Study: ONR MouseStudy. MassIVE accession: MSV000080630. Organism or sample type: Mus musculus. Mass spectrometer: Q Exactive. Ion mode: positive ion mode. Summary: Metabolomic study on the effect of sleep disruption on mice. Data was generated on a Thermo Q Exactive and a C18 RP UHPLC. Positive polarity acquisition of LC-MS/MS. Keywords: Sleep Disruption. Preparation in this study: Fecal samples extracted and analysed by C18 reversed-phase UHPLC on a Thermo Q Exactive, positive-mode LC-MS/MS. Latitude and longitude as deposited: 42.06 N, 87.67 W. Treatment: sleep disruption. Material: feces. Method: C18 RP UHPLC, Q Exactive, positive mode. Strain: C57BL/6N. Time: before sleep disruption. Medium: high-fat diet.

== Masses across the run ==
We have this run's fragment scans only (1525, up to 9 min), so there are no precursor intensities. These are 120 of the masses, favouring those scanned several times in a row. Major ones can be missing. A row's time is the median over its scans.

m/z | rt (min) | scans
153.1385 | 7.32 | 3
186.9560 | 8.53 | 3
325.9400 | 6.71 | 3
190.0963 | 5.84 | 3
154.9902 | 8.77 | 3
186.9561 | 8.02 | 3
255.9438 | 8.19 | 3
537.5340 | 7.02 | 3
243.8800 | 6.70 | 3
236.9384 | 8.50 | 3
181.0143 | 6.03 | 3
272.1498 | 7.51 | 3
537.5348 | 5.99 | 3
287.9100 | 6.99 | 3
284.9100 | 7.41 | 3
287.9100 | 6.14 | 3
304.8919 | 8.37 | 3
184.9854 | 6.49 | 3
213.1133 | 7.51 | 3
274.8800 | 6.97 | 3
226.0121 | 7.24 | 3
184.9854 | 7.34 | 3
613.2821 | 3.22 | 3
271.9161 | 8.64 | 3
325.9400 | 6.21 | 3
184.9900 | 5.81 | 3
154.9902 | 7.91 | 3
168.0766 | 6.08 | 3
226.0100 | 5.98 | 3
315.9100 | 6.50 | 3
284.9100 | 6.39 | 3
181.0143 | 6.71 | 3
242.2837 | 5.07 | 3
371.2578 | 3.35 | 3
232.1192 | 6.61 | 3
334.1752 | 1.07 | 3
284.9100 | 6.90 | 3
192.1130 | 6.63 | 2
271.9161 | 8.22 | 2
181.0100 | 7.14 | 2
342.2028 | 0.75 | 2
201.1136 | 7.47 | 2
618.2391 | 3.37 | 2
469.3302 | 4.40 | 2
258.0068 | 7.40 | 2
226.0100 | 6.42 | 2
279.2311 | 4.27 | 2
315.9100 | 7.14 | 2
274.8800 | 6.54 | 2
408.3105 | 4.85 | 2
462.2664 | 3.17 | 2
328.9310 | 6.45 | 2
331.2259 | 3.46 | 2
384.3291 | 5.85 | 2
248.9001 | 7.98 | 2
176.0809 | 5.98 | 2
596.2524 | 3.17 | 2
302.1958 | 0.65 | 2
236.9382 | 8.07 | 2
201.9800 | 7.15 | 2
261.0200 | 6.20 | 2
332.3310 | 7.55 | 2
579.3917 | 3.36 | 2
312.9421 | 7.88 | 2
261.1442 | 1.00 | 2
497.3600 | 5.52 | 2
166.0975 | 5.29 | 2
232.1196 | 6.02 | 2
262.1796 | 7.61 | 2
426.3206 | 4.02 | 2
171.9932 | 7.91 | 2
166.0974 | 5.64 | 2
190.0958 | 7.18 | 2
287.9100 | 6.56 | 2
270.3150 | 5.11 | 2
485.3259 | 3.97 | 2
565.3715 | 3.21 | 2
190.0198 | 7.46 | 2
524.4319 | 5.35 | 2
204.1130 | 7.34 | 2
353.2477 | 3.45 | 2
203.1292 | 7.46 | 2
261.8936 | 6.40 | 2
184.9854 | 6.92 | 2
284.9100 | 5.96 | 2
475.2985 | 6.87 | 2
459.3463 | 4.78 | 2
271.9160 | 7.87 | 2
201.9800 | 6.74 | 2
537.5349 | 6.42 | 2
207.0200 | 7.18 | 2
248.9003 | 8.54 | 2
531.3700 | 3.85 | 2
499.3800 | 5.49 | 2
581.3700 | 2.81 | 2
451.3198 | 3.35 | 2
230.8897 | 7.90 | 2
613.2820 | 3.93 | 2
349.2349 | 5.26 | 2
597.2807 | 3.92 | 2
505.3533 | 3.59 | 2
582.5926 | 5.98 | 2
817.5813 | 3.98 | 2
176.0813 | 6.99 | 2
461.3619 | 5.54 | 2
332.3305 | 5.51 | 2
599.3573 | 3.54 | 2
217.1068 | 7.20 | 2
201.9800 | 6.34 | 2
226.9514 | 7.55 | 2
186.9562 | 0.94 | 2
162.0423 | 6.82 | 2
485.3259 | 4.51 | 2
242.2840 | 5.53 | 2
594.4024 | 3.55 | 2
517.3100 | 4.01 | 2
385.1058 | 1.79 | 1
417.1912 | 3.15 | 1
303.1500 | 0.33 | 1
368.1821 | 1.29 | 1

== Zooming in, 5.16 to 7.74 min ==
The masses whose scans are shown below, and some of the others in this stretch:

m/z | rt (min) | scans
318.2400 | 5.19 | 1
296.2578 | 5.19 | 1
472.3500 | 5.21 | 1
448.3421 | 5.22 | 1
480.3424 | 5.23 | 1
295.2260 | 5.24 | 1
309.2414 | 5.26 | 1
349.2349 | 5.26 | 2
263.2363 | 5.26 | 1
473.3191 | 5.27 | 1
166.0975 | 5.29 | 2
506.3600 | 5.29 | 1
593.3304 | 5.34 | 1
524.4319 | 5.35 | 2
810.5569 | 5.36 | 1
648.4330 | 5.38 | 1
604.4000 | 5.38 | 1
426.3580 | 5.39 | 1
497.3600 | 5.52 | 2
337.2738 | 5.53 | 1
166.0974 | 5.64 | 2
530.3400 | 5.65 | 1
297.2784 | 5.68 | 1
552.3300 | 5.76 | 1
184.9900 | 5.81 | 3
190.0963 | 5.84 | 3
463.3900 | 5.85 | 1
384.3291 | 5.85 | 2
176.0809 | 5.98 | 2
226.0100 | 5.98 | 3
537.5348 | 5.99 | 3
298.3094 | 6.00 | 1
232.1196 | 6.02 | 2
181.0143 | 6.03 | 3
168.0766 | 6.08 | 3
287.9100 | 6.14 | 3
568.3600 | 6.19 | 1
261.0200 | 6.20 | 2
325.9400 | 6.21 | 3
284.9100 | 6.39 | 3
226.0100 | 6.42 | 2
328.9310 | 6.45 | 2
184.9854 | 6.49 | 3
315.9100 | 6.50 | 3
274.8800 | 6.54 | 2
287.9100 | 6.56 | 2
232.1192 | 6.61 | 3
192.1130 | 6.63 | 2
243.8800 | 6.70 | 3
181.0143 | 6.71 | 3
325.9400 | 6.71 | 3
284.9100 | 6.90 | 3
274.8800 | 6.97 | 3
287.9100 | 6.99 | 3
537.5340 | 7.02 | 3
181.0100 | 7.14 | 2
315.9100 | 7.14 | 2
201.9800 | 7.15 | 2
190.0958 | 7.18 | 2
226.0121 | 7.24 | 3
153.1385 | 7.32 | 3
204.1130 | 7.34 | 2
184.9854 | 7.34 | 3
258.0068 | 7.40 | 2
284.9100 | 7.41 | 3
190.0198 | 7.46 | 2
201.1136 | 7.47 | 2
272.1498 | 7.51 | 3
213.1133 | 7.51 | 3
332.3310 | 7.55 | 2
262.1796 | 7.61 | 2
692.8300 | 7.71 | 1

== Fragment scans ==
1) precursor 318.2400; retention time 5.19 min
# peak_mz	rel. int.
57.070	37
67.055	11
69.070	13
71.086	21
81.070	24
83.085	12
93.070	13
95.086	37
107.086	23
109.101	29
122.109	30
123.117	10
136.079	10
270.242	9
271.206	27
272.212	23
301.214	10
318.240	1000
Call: The ion is C18H33NNaO2+. This ion alone may not settle the call. (p = 0.96)

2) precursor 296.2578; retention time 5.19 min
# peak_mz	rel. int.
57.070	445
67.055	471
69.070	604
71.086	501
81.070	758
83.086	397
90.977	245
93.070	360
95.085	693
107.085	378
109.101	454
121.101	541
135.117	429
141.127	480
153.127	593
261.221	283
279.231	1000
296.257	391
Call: The ion is C18H34NO2+. (p = 0.98)

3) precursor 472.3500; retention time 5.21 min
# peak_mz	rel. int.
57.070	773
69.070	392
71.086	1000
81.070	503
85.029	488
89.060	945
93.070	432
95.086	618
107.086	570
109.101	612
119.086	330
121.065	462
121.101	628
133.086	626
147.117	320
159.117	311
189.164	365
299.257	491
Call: Small ions: 121.101 C9H13+, 95.086 C7H11+, 89.060 C4H9O2+, 71.086 C5H11+, 57.070 C4H9+. No formula scored well. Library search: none.

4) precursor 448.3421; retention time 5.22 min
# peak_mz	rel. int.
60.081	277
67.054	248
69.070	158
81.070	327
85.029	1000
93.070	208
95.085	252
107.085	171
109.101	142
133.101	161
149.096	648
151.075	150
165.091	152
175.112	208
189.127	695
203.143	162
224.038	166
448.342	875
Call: Tentative: CAR 20:4 (C27H45NO4, [M+H]+). Belongs to acylcarnitine.

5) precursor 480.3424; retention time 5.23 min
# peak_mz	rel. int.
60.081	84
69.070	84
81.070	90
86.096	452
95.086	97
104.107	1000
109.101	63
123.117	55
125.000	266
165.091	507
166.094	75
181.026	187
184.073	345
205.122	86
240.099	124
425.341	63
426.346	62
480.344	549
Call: Ion C24H51NO6P+, likely [M+H]+ of C24H50NO6P; structure open. (p = 0.98)

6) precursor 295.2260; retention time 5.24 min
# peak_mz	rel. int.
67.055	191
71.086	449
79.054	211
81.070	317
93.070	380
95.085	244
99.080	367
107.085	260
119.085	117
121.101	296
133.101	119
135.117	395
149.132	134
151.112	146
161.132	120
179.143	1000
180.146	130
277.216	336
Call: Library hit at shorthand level: FA 18:3;O | C18H30O3 | [M+H]+. The places of the oxygens and of any double bond are not determined.

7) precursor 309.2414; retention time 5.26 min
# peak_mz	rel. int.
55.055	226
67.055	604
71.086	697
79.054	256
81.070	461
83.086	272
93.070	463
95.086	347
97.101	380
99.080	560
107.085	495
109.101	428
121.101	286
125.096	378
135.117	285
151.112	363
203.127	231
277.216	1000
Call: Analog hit: FA 18:1;O methyl ester | [M+H-H2O]+ | delta +13.9793 | +O -H2. Ion formula C19H33O3+. Suggests CH2 oxidized to a carbonyl. The link is tentative.

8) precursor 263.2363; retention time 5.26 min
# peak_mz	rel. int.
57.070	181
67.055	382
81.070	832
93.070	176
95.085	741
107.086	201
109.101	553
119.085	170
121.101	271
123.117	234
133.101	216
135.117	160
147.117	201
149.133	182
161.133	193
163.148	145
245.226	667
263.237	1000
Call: Neutral losses: H2O to 245.226. The ion is C18H31O+. (p = 1.00) Class: Fatty Acyls.

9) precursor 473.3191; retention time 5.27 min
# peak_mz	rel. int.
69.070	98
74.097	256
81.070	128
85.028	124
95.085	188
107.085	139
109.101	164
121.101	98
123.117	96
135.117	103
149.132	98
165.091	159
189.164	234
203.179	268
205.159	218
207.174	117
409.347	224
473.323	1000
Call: Small ions: 109.101 C8H13+, 107.085 C8H11+, 95.085 C7H11+, 81.070 C6H9+, 74.097 C4H12N+. No formula scored well. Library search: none.

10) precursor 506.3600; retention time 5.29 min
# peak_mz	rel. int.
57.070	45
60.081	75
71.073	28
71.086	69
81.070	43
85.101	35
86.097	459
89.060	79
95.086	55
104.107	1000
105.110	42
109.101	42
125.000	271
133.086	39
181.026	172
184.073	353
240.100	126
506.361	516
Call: Ion C26H53NO6P+, likely [M+H]+ of C26H52NO6P; structure open. (p = 0.92) Class: Glycerophospholipids.

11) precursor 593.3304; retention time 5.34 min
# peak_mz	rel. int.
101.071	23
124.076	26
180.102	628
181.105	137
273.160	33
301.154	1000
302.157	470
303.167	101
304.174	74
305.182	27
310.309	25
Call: The ion is C33H45N4O6+. (p = 1.00) Class: Tetrapyrroles and derivatives.

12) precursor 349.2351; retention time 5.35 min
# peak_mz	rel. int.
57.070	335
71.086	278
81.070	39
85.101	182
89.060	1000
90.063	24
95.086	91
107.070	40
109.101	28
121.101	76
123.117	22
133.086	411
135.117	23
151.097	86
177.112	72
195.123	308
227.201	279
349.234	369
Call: Ion C19H34NaO4+, likely [M+Na]+ of C19H34O4; structure open. (p = 0.75)

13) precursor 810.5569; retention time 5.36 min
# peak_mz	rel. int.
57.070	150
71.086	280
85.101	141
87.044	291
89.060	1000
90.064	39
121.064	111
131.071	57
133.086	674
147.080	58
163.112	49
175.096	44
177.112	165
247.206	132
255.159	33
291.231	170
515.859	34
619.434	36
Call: Ion C41H80NO14+, likely [M+NH4]+ of C41H76O14; structure open. (p = 0.94).
Chance of each structure for C41H76O14 [M+NH4]+:
- 0.46 CCCCCCCCCc1ccc(OCCOCCOCCOCCOCCOCCOCCOCCOCCOCCOCCOCCOCCO)cc1
- 0.07 CCCCCCC(C)(C)c1ccc(OCCOCCOCCOCCOCCOCCOCCOCCOCCOCCOCCOCCOCCO)cc1
- 0.05 CCC(C)CCC(CC)c1ccc(OCCOCCOCCOCCOCCOCCOCCOCCOCCOCCOCCOCCOCCO)cc1
- 0.04 CCCCCC(C)(CC)c1ccc(OCCOCCOCCOCCOCCOCCOCCOCCOCCOCCOCCOCCOCCO)cc1
- 0.38 none of these

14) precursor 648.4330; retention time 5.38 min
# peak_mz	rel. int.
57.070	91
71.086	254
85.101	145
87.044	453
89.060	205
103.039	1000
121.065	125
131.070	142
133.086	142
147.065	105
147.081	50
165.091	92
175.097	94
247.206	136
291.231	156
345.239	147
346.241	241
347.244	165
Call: Ion C33H62NO11+, likely [M+NH4]+ of C33H58O11; structure open. (p = 0.98). Class: Phenol ethers.
Chance of each structure for C33H58O11 [M+NH4]+:
- 0.11 CCCCCCCCCc1ccc(OCCOCCOCCOCCOCCOCCOCCOCCOCC(=O)O)cc1 (in silico)
- 0.05 CCC(C)CCC(CC)c1ccc(OCCOCCOCCOCCOCCOCCOCCOCCOCC(=O)O)cc1
- 0.84 none of these

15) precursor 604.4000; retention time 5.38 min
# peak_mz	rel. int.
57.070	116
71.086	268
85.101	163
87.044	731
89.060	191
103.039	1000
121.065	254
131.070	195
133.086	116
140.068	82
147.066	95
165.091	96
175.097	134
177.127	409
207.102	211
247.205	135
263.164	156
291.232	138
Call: Ion C31H58NO10+, likely [M+NH4]+ of C31H54O10; structure open. (p = 0.98)

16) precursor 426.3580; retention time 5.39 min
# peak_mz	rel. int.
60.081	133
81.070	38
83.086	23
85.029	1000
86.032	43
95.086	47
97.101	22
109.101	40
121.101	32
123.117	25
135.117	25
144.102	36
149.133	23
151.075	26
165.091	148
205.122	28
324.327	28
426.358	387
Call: The ion is C25H48NO4+. (p = 1.00) Class: Fatty Acyls.

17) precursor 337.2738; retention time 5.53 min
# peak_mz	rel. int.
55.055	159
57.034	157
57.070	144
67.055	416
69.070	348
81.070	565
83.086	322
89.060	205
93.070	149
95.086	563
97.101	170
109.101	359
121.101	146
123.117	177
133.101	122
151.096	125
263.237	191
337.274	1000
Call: Tentatively the lipid MG 18:2 (C21H38O4, [M+H-H2O]+). (p = 0.70)

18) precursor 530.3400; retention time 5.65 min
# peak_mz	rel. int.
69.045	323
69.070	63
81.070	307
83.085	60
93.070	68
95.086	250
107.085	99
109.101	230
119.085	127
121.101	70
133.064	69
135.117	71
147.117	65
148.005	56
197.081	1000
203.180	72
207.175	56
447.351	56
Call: Small ions: 119.085 C9H11+, 109.101 C8H13+, 95.086 C7H11+, 81.070 C6H9+, 69.045 C3H5N2+. Ranked ion formulas (unconfirmed): C30H48N3O3S+ 0.12. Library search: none.

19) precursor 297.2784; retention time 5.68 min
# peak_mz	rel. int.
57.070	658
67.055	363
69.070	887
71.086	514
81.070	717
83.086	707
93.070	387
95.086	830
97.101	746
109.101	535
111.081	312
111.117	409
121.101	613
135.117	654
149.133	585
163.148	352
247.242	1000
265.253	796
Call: Neutral losses: CH4O to 265.253. Tentatively the lipid FA 18:1 methyl ester (C19H36O2, [M+H]+). (p = 0.65)

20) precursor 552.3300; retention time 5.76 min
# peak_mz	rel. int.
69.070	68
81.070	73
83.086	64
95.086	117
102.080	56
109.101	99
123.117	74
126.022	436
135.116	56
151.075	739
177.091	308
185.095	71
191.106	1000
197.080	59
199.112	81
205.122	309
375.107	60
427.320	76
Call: Small ions: 123.117 C9H15+, 109.101 C8H13+, 95.086 C7H11+, 81.070 C6H9+, 69.070 C5H9+. Ranked ion formulas (unconfirmed): C26H51NO9P+ 0.30. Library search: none.

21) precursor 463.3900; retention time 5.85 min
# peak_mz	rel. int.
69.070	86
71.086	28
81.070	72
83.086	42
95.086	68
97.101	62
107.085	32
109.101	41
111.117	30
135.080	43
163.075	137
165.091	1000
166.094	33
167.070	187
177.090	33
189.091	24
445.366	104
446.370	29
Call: Small ions: 97.101 C7H13+, 95.086 C7H11+, 81.070 C6H9+, 69.070 C5H9+. Ranked ion formulas (unconfirmed): C28H51N2O3+ 0.42. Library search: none.

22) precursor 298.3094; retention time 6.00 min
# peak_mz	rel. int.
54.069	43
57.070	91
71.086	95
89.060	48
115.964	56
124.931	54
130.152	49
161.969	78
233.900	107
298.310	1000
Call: Ion formula probably C19H40NO+.

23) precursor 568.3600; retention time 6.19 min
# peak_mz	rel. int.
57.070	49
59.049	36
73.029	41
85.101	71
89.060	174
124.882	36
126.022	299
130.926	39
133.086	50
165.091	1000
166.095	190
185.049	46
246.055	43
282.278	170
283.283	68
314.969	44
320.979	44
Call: Small ions: 89.060 C4H9O2+, 85.101 C6H13+. No formula scored well. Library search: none.

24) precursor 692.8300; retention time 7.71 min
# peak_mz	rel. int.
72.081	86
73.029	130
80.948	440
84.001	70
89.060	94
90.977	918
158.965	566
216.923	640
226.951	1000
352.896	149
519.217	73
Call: Likely inorganic or metal-containing ion. (p = 0.80)

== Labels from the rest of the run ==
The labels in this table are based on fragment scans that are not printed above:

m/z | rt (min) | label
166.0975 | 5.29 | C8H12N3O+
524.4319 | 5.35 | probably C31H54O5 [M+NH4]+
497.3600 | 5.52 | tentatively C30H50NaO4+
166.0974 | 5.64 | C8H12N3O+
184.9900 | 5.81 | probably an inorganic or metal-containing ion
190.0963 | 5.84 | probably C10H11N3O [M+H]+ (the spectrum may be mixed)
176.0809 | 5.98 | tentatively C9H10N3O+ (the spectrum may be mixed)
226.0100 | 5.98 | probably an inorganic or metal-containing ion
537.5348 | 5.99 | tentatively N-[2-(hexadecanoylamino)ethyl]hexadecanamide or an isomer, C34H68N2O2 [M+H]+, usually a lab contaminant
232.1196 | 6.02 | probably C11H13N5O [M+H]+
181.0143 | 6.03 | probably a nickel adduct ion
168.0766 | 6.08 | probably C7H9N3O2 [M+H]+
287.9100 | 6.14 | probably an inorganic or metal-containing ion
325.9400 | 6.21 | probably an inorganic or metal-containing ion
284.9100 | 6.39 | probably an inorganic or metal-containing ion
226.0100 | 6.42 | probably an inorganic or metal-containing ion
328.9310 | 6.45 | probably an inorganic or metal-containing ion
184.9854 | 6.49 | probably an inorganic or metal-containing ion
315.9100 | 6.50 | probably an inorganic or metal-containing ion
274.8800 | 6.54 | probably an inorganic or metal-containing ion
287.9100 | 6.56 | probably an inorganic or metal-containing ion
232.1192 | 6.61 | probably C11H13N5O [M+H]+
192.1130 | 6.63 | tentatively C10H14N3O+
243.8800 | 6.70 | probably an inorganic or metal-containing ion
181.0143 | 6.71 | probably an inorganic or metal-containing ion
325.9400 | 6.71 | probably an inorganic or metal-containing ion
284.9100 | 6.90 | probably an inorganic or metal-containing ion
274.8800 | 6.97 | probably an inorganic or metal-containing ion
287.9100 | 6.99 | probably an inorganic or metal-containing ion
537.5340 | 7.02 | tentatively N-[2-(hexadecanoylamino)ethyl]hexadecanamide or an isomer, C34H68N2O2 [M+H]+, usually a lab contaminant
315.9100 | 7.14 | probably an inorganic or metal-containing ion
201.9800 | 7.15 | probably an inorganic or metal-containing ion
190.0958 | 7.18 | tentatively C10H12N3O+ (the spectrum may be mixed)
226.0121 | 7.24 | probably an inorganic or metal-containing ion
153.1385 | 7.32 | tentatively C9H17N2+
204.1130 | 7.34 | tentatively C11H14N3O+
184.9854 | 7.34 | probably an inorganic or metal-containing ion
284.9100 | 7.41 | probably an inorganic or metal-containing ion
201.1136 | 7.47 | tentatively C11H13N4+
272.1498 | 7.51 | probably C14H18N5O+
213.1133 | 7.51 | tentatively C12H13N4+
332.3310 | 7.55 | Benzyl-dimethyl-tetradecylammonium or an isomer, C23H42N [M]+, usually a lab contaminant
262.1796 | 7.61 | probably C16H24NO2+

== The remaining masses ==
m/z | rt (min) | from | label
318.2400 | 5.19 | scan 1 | probably C18H33NNaO2+
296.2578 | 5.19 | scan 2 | C18H34NO2+
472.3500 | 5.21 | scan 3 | not assigned
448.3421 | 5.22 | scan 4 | tentatively CAR 20:4 or an isomer, C27H45NO4 [M+H]+
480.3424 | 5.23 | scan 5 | probably C24H50NO6P [M+H]+
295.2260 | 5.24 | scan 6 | putatively FA 18:3;O, C18H30O3 [M+H]+
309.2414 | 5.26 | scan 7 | C19H33O3+
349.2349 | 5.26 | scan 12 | probably C19H34O4 [M+Na]+
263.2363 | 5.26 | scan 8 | C18H31O+
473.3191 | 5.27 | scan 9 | not assigned
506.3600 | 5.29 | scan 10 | probably C26H52NO6P [M+H]+
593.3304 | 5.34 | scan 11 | C33H45N4O6+
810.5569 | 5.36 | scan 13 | probably C41H76O14 [M+NH4]+
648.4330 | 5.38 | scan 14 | probably C33H58O11 [M+NH4]+
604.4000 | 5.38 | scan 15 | probably C31H54O10 [M+NH4]+
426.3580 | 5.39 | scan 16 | C25H48NO4+
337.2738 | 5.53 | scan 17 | tentatively MG 18:2, C21H38O4 [M+H-H2O]+
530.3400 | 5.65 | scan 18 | not assigned
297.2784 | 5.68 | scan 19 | tentatively FA 18:1 methyl ester, C19H36O2 [M+H]+
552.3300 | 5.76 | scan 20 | not assigned
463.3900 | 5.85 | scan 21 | not assigned
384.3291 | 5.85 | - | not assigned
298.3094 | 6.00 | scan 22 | tentatively C19H40NO+
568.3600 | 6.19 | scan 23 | not assigned
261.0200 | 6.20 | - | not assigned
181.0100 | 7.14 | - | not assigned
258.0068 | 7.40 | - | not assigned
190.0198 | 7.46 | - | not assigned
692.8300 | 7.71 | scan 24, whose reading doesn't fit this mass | not assigned